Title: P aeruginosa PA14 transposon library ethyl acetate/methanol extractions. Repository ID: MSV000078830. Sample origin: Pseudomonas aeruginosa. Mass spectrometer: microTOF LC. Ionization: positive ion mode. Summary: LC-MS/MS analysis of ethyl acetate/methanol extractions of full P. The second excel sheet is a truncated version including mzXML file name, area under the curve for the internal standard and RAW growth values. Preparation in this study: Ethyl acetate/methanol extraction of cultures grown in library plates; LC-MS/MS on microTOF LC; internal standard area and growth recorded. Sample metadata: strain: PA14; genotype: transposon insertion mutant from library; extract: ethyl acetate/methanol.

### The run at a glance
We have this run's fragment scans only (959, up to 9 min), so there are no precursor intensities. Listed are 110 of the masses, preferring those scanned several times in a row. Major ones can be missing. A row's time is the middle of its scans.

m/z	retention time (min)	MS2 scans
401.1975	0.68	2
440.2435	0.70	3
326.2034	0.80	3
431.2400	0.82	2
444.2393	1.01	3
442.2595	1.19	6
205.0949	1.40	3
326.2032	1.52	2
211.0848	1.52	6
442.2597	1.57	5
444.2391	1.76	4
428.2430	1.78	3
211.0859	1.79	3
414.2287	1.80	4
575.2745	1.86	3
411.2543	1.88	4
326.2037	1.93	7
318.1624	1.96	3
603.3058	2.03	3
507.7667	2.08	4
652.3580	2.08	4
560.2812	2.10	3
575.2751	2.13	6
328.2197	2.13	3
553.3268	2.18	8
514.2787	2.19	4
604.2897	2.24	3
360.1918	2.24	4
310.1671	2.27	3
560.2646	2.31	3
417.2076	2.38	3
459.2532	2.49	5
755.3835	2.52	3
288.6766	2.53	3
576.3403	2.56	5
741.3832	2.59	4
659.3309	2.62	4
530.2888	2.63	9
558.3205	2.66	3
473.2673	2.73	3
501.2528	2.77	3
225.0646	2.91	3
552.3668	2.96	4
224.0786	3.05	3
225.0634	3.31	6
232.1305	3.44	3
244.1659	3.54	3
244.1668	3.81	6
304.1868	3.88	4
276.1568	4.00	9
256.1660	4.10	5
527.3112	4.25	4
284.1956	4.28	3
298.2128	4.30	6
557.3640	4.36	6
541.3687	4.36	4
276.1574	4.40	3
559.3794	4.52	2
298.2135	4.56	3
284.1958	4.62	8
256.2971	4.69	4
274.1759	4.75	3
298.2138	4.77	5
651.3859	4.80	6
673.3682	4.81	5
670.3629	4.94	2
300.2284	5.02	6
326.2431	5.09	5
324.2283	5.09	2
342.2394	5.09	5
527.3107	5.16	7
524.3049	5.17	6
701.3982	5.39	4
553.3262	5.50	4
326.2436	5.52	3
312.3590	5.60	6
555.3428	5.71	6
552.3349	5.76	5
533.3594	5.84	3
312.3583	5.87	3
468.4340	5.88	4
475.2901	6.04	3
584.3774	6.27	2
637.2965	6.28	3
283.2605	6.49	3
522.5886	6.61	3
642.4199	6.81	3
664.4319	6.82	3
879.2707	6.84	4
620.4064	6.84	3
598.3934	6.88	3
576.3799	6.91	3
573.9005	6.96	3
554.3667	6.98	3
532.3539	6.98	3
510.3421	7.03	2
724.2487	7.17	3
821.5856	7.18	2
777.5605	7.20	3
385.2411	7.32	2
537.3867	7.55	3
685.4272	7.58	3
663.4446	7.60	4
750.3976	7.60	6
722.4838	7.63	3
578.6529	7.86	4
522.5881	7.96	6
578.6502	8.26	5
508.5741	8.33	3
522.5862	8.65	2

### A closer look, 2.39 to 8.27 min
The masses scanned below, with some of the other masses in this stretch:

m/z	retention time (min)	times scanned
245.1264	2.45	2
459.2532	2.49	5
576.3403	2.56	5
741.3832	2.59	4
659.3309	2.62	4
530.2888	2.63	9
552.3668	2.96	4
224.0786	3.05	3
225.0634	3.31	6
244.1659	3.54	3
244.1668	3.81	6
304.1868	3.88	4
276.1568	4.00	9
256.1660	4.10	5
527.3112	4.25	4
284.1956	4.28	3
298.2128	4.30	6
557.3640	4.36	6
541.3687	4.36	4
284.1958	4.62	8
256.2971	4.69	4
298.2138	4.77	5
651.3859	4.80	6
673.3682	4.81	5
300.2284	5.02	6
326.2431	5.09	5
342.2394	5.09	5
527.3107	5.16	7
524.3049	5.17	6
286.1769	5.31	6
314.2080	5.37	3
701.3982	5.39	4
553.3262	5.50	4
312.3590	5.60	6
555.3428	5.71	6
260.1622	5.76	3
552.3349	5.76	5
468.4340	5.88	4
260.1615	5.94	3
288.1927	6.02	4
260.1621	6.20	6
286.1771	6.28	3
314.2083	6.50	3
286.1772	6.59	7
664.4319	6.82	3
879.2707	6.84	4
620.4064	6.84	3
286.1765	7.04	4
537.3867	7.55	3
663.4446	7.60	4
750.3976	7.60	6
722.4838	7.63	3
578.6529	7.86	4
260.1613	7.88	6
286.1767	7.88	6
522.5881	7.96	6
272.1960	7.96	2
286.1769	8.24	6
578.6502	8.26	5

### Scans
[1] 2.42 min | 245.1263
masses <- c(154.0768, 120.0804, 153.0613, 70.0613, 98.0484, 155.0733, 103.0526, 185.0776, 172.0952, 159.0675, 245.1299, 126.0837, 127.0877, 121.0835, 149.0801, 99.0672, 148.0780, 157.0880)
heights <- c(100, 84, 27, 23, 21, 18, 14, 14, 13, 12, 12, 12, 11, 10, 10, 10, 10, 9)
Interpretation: Tentatively cyclo(L-Phe-D-Pro), O=C1NC(Cc2ccccc2)C(=O)N2CCCC12 or a related isomer (C14H16N2O2, [M+H]+). Estimated probability 0.55.
Possible structures for C14H16N2O2 [M+H]+ (probability): cyclo(L-Phe-D-Pro), O=C1NC(Cc2ccccc2)C(=O)N2CCCC12 (0.33) | other (0.67)
Peaks: 245.1299 = C14H17N2O2+ precursor | 127.0877 = C6H11N2O+ | 120.0804 = C8H10N+ | 103.0526 = C8H7+

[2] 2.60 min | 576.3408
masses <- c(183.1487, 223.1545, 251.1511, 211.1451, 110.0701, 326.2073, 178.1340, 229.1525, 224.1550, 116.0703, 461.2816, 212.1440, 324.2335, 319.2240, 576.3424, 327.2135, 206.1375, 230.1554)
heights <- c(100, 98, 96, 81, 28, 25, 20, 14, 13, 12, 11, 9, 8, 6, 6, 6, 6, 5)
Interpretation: Best ion formula, uncertain: C29H46N5O7+. This ion alone may not settle the call. Estimated probability 0.89.
Peaks: 576.3424 = C29H46N5O7+ precursor | 326.2073 = C16H28N3O4+ | 324.2335 = C22H30NO+ | 229.1525 = C11H21N2O3+ | 212.1440 = C15H18N+ | 211.1451 = C11H19N2O2+ | 183.1487 = C10H19N2O+ | 178.1340 = C10H16N3+ | 116.0703 = C5H10NO2+ | 110.0701 = C5H8N3+

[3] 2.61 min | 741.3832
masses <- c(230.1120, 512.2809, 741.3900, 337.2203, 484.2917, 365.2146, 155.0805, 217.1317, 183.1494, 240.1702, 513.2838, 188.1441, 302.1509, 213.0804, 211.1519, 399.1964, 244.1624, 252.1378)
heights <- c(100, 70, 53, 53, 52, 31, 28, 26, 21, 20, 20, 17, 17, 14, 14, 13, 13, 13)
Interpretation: Best ion formula, uncertain: C37H53N6O10+. This ion alone may not settle the call. Estimated probability 0.54.
Peaks: 741.3900 = C37H53N6O10+ precursor | 252.1378 = C17H18NO+ | 240.1702 = C12H22N3O2+ | 213.0804 = C4H13N4O6+ | 188.1441 = C13H18N+ | 183.1494 = C10H19N2O+ | 155.0805 = C7H11N2O2+

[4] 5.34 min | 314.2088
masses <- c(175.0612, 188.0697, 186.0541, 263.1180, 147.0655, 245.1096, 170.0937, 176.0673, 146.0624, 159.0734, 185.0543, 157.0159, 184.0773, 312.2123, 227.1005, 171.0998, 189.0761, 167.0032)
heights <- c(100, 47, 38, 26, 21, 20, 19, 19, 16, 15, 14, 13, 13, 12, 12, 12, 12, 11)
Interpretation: Best ion formula, uncertain: C20H28NO2+.

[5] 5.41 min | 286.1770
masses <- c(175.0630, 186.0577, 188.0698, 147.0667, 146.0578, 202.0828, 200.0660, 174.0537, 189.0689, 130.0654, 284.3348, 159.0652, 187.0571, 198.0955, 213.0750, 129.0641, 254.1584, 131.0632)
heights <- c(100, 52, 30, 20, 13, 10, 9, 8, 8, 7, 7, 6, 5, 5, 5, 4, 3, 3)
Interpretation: C18H24NO2+; most likely C18H23NO2 as [M+H]+. No structure assigned. Estimated probability 0.75.
Possible structures for C18H23NO2 [M+H]+ (probability): 1-hydroxy-2-(non-1-en-1-yl)quinolin-4-one, CCCCCCCC=Cc1cc(=O)c2ccccc2n1O (0.19) | 1-hydroxy-2-[(E)-non-2-enyl]quinolin-4-one, CCCCCCC=CCc1cc(=O)c2ccccc2n1O (0.04) | other (0.77)
Peaks: 188.0698 = C11H10NO2+ loss of C7H14 | 174.0537 = C10H8NO2+ | 130.0654 = C9H8N+

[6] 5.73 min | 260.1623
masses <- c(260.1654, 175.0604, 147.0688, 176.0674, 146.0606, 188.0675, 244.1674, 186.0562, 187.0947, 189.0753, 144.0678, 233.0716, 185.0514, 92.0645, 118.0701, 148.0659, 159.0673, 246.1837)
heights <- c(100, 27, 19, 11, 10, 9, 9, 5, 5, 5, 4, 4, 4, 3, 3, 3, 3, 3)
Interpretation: C16H22NO2+; most likely C16H21NO2 as [M+H]+. No structure assigned.

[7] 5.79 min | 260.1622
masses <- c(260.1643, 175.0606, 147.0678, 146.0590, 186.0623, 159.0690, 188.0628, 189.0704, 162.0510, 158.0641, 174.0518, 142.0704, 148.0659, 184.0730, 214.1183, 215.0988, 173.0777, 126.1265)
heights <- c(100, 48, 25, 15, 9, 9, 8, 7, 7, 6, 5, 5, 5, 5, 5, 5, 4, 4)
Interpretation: C16H22NO2+; most likely C16H21NO2 as [M+H]+. No structure assigned.

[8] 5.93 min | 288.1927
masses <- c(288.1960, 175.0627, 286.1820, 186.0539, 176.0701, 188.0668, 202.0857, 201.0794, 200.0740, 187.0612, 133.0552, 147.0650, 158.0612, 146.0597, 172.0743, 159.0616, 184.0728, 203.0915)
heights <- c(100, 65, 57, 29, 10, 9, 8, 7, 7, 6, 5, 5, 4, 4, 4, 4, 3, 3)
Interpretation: Best ion formula, uncertain: C18H26NO2+.

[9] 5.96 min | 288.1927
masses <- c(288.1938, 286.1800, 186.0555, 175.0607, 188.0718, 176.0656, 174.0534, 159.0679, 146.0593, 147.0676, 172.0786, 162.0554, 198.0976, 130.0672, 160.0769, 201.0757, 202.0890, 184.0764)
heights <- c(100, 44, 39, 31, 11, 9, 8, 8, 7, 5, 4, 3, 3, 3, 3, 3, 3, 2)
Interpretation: The ion is C18H26NO2+.

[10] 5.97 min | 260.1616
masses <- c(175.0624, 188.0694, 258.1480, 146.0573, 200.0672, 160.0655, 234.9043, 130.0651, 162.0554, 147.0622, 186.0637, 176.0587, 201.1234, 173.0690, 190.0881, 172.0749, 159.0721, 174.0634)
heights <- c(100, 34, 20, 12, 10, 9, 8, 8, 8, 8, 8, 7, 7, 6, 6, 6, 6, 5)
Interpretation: [M+H]+ of C16H21NO2; best candidate, uncertain: 2-heptyl-3-hydroxy-4(1H)-Quinolone, CCCCCCCc1nc2ccccc2c(O)c1O. Estimated probability 0.52.
Possible structures for C16H21NO2 [M+H]+ (probability): 2-heptyl-3-hydroxy-4(1H)-Quinolone, CCCCCCCc1nc2ccccc2c(O)c1O (0.52) | other (0.48)
Peaks: 190.0881 = C11H12NO2+ loss of C5H10 | 188.0694 = C11H10NO2+ loss of C5H12 | 172.0749 = C11H10NO+ loss of C5H12O | 162.0554 = C9H8NO2+ loss of C7H14 | 130.0651 = C9H8N+

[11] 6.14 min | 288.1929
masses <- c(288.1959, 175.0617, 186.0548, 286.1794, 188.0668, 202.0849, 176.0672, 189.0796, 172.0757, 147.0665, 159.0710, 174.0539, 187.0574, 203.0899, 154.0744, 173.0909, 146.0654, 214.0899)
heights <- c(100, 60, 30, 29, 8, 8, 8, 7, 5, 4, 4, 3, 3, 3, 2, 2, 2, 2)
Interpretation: The ion is C18H26NO2+.

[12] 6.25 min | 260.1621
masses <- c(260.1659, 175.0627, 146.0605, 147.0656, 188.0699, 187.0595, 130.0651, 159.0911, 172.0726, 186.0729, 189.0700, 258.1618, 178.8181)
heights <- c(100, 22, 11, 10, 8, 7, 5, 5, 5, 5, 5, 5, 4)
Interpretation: [M+H]+ of C16H21NO2; probably 2-heptyl-3-hydroxy-4(1H)-Quinolone, CCCCCCCc1nc2ccccc2c(O)c1O or a near isomer. Estimated probability 0.71. Class: Quinolines and derivatives.
Possible structures for C16H21NO2 [M+H]+ (probability): 2-heptyl-3-hydroxy-4(1H)-Quinolone, CCCCCCCc1nc2ccccc2c(O)c1O (0.44) | other (0.56)
Peaks: 188.0699 = C11H10NO2+ loss of C5H12 | 146.0605 = C9H8NO+ | 130.0651 = C9H8N+

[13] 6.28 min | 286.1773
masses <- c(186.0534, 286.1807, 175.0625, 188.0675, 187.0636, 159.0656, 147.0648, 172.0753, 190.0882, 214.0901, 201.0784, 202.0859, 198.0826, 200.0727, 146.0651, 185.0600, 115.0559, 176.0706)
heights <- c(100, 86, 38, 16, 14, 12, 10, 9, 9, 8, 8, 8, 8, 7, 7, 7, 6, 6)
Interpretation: C18H24NO2+; most likely C18H23NO2 as [M+H]+. No structure assigned. Estimated probability 0.87. Class: Quinolines and derivatives.
Possible structures for C18H23NO2 [M+H]+ (probability): 1-hydroxy-2-(non-1-en-1-yl)quinolin-4-one, CCCCCCCC=Cc1cc(=O)c2ccccc2n1O (0.31) | CCCCCCCC=Cc1[nH]c2ccccc2c(=O)c1O (in silico) (0.12) | other (0.57)
Peaks: 286.1807 = C18H24NO2+ precursor | 202.0859 = C12H12NO2+ loss of C6H12 | 200.0727 = C12H10NO2+ loss of C6H14 | 190.0882 = C11H12NO2+ loss of C7H12 | 186.0534 = C11H8NO2+ | 185.0600 = C12H9O2+ | 176.0706 = C10H10NO2+ | 172.0753 = C11H10NO+ | 115.0559 = C9H7+

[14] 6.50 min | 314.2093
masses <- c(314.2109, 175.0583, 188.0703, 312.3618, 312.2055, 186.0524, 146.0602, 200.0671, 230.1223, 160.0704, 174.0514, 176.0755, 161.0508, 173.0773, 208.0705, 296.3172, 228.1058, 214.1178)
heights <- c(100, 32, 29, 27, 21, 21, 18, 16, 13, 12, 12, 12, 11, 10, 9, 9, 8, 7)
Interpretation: Best ion formula, uncertain: C20H28NO2+. Much of the strong signal is not assigned to this ion.

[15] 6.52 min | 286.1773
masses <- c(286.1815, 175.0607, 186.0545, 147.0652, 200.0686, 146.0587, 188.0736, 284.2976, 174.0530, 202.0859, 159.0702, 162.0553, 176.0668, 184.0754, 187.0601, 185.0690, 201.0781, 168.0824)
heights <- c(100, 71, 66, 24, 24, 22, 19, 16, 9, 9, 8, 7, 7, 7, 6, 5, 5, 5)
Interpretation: Best ion formula, uncertain: C18H24NO2+. Estimated probability 0.55.
Possible structures for C18H23NO2 [M+H]+ (probability): 1-hydroxy-2-(non-1-en-1-yl)quinolin-4-one, CCCCCCCC=Cc1cc(=O)c2ccccc2n1O (0.15) | other (0.85)
Peaks: 286.1815 = C18H24NO2+ precursor | 202.0859 = C12H12NO2+ loss of C6H12 | 200.0686 = C12H10NO2+ loss of C6H14 | 186.0545 = C11H8NO2+ | 184.0754 = C12H10NO+ | 174.0530 = C10H8NO2+ | 168.0824 = C12H10N+ | 162.0553 = C9H8NO2+ | 146.0587 = C9H8NO+

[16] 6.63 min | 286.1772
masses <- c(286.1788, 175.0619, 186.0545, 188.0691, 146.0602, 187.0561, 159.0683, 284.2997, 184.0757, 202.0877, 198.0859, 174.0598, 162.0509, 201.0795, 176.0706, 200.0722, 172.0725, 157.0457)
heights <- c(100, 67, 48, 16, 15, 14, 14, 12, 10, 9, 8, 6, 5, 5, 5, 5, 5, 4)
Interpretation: Best ion formula, uncertain: C18H24NO2+. Estimated probability 0.53.
Possible structures for C18H23NO2 [M+H]+ (probability): 1-hydroxy-2-(non-1-en-1-yl)quinolin-4-one, CCCCCCCC=Cc1cc(=O)c2ccccc2n1O (0.32) | 1-hydroxy-2-[(E)-non-2-enyl]quinolin-4-one, CCCCCCC=CCc1cc(=O)c2ccccc2n1O (0.04) | other (0.64)
Peaks: 286.1788 = C18H24NO2+ precursor | 202.0877 = C12H12NO2+ loss of C6H12 | 200.0722 = C12H10NO2+ loss of C6H14 | 188.0691 = C11H10NO2+ loss of C7H14 | 186.0545 = C11H8NO2+ | 184.0757 = C12H10NO+ | 176.0706 = C10H10NO2+ | 146.0602 = C9H8NO+

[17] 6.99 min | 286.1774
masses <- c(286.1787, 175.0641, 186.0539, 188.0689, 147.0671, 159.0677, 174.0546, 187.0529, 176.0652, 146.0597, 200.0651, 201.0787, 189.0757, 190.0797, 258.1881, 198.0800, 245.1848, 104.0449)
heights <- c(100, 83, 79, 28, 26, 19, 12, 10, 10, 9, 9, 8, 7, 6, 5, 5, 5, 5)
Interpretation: C18H24NO2+; most likely C18H23NO2 as [M+H]+. No structure assigned. Estimated probability 0.75.
Possible structures for C18H23NO2 [M+H]+ (probability): 1-hydroxy-2-(non-1-en-1-yl)quinolin-4-one, CCCCCCCC=Cc1cc(=O)c2ccccc2n1O (0.19) | 1-hydroxy-2-[(E)-non-2-enyl]quinolin-4-one, CCCCCCC=CCc1cc(=O)c2ccccc2n1O (0.04) | other (0.77)
Peaks: 286.1787 = C18H24NO2+ precursor | 258.1881 = C17H24NO+ loss of CO | 188.0689 = C11H10NO2+ loss of C7H14 | 186.0539 = C11H8NO2+ | 174.0546 = C10H8NO2+ | 146.0597 = C9H8NO+

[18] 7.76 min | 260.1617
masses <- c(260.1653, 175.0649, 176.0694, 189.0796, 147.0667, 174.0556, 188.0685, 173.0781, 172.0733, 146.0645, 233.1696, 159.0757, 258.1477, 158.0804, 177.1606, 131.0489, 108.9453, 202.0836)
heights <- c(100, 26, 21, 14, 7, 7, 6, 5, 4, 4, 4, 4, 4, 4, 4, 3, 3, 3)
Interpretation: Best ion formula, uncertain: C16H22NO2+.

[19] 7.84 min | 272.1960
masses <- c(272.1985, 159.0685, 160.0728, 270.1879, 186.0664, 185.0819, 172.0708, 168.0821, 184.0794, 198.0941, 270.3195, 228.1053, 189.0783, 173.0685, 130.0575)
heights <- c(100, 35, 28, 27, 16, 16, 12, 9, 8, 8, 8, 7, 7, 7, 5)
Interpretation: Likely magnesium adduct ion: MgC13H27N3Na+. A better scan would help confirm this. Estimated probability 0.71.

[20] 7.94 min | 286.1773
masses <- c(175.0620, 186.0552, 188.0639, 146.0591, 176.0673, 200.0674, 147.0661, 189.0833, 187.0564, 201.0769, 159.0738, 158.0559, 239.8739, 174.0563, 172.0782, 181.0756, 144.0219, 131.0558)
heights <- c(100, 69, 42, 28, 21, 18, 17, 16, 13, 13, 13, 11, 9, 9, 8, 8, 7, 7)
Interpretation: C18H24NO2+; most likely C18H23NO2 as [M+H]+. No structure assigned. Estimated probability 0.74.
Possible structures for C18H23NO2 [M+H]+ (probability): 1-hydroxy-2-(non-1-en-1-yl)quinolin-4-one, CCCCCCCC=Cc1cc(=O)c2ccccc2n1O (0.19) | 1-hydroxy-2-[(E)-non-2-enyl]quinolin-4-one, CCCCCCC=CCc1cc(=O)c2ccccc2n1O (0.04) | other (0.77)
Peaks: 186.0552 = C11H8NO2+ | 174.0563 = C10H8NO2+ | 146.0591 = C9H8NO+

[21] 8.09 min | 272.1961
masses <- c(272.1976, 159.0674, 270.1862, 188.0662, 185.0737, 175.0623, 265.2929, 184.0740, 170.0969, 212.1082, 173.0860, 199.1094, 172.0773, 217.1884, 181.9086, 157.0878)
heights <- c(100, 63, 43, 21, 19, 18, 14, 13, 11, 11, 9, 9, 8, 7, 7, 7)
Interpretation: Likely magnesium adduct ion: MgC13H27N3Na+. A better scan would help confirm this. Estimated probability 0.60.

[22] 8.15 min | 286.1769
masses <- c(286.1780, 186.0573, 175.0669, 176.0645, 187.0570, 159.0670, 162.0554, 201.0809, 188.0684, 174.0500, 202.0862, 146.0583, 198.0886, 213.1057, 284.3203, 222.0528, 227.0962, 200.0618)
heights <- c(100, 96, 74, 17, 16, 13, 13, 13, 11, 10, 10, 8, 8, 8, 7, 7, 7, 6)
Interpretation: C18H24NO2+; most likely C18H23NO2 as [M+H]+. No structure assigned. Much of the strong signal is not assigned to this ion.

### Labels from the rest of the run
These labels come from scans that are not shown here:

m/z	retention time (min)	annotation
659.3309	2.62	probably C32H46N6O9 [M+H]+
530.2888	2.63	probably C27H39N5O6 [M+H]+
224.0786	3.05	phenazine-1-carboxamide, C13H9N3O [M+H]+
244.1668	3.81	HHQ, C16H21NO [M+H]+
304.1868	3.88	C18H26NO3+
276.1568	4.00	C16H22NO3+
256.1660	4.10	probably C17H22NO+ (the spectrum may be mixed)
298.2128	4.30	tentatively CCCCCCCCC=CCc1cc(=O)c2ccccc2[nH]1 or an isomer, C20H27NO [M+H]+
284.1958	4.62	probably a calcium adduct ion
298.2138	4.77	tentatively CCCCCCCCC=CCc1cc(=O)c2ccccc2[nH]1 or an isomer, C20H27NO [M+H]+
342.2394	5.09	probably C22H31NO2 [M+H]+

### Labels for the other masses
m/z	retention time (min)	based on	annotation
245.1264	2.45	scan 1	tentatively cyclo(L-Phe-D-Pro) or an isomer, C14H16N2O2 [M+H]+
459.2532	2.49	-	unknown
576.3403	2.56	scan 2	tentatively C29H46N5O7+
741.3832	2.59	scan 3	tentatively C37H53N6O10+
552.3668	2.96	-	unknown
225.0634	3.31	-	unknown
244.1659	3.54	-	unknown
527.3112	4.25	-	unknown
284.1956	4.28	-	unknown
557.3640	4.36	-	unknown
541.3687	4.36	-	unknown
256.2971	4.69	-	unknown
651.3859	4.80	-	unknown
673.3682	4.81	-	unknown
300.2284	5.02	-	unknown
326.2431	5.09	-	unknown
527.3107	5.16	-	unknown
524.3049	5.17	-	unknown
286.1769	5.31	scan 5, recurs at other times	probably C18H23NO2 [M+H]+ (perhaps background, or a peak's tail)
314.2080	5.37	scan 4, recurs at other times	tentatively C20H28NO2+ (perhaps background, or a peak's tail)
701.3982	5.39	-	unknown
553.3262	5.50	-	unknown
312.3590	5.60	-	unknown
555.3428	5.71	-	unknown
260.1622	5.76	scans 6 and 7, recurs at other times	probably C16H21NO2 [M+H]+ (perhaps background, or a peak's tail)
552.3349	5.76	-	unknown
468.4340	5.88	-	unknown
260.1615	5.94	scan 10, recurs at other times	tentatively 2-heptyl-3-hydroxy-4(1H)-Quinolone, C16H21NO2 [M+H]+ (perhaps background, or a peak's tail)
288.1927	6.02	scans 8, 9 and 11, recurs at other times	tentatively C18H26NO2+ (perhaps background, or a peak's tail)
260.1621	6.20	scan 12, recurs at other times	likely 2-heptyl-3-hydroxy-4(1H)-Quinolone or an isomer, C16H21NO2 [M+H]+ (perhaps background, or a peak's tail)
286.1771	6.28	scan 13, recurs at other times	probably C18H23NO2 [M+H]+ (perhaps background, or a peak's tail)
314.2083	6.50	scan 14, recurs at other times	tentatively C20H28NO2+ (the spectrum may be mixed) (perhaps background, or a peak's tail)
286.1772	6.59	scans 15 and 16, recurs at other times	tentatively C18H24NO2+ (perhaps background, or a peak's tail)
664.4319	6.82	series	probably an ethoxylated polymer, one of a series with steps of C2H4O
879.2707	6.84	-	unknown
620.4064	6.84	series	probably an ethoxylated polymer, one of a series with steps of C2H4O
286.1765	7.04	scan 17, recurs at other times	probably C18H23NO2 [M+H]+ (perhaps background, or a peak's tail)
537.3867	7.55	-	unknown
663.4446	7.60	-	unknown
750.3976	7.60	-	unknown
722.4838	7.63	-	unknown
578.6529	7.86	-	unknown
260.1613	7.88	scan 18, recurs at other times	tentatively C16H22NO2+ (perhaps background, or a peak's tail)
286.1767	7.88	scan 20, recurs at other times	probably C18H23NO2 [M+H]+ (perhaps background, or a peak's tail)
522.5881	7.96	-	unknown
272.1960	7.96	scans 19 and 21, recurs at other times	probably a magnesium adduct ion (perhaps background, or a peak's tail)
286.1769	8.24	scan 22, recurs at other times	probably C18H23NO2 [M+H]+ (the spectrum may be mixed) (perhaps background, or a peak's tail)
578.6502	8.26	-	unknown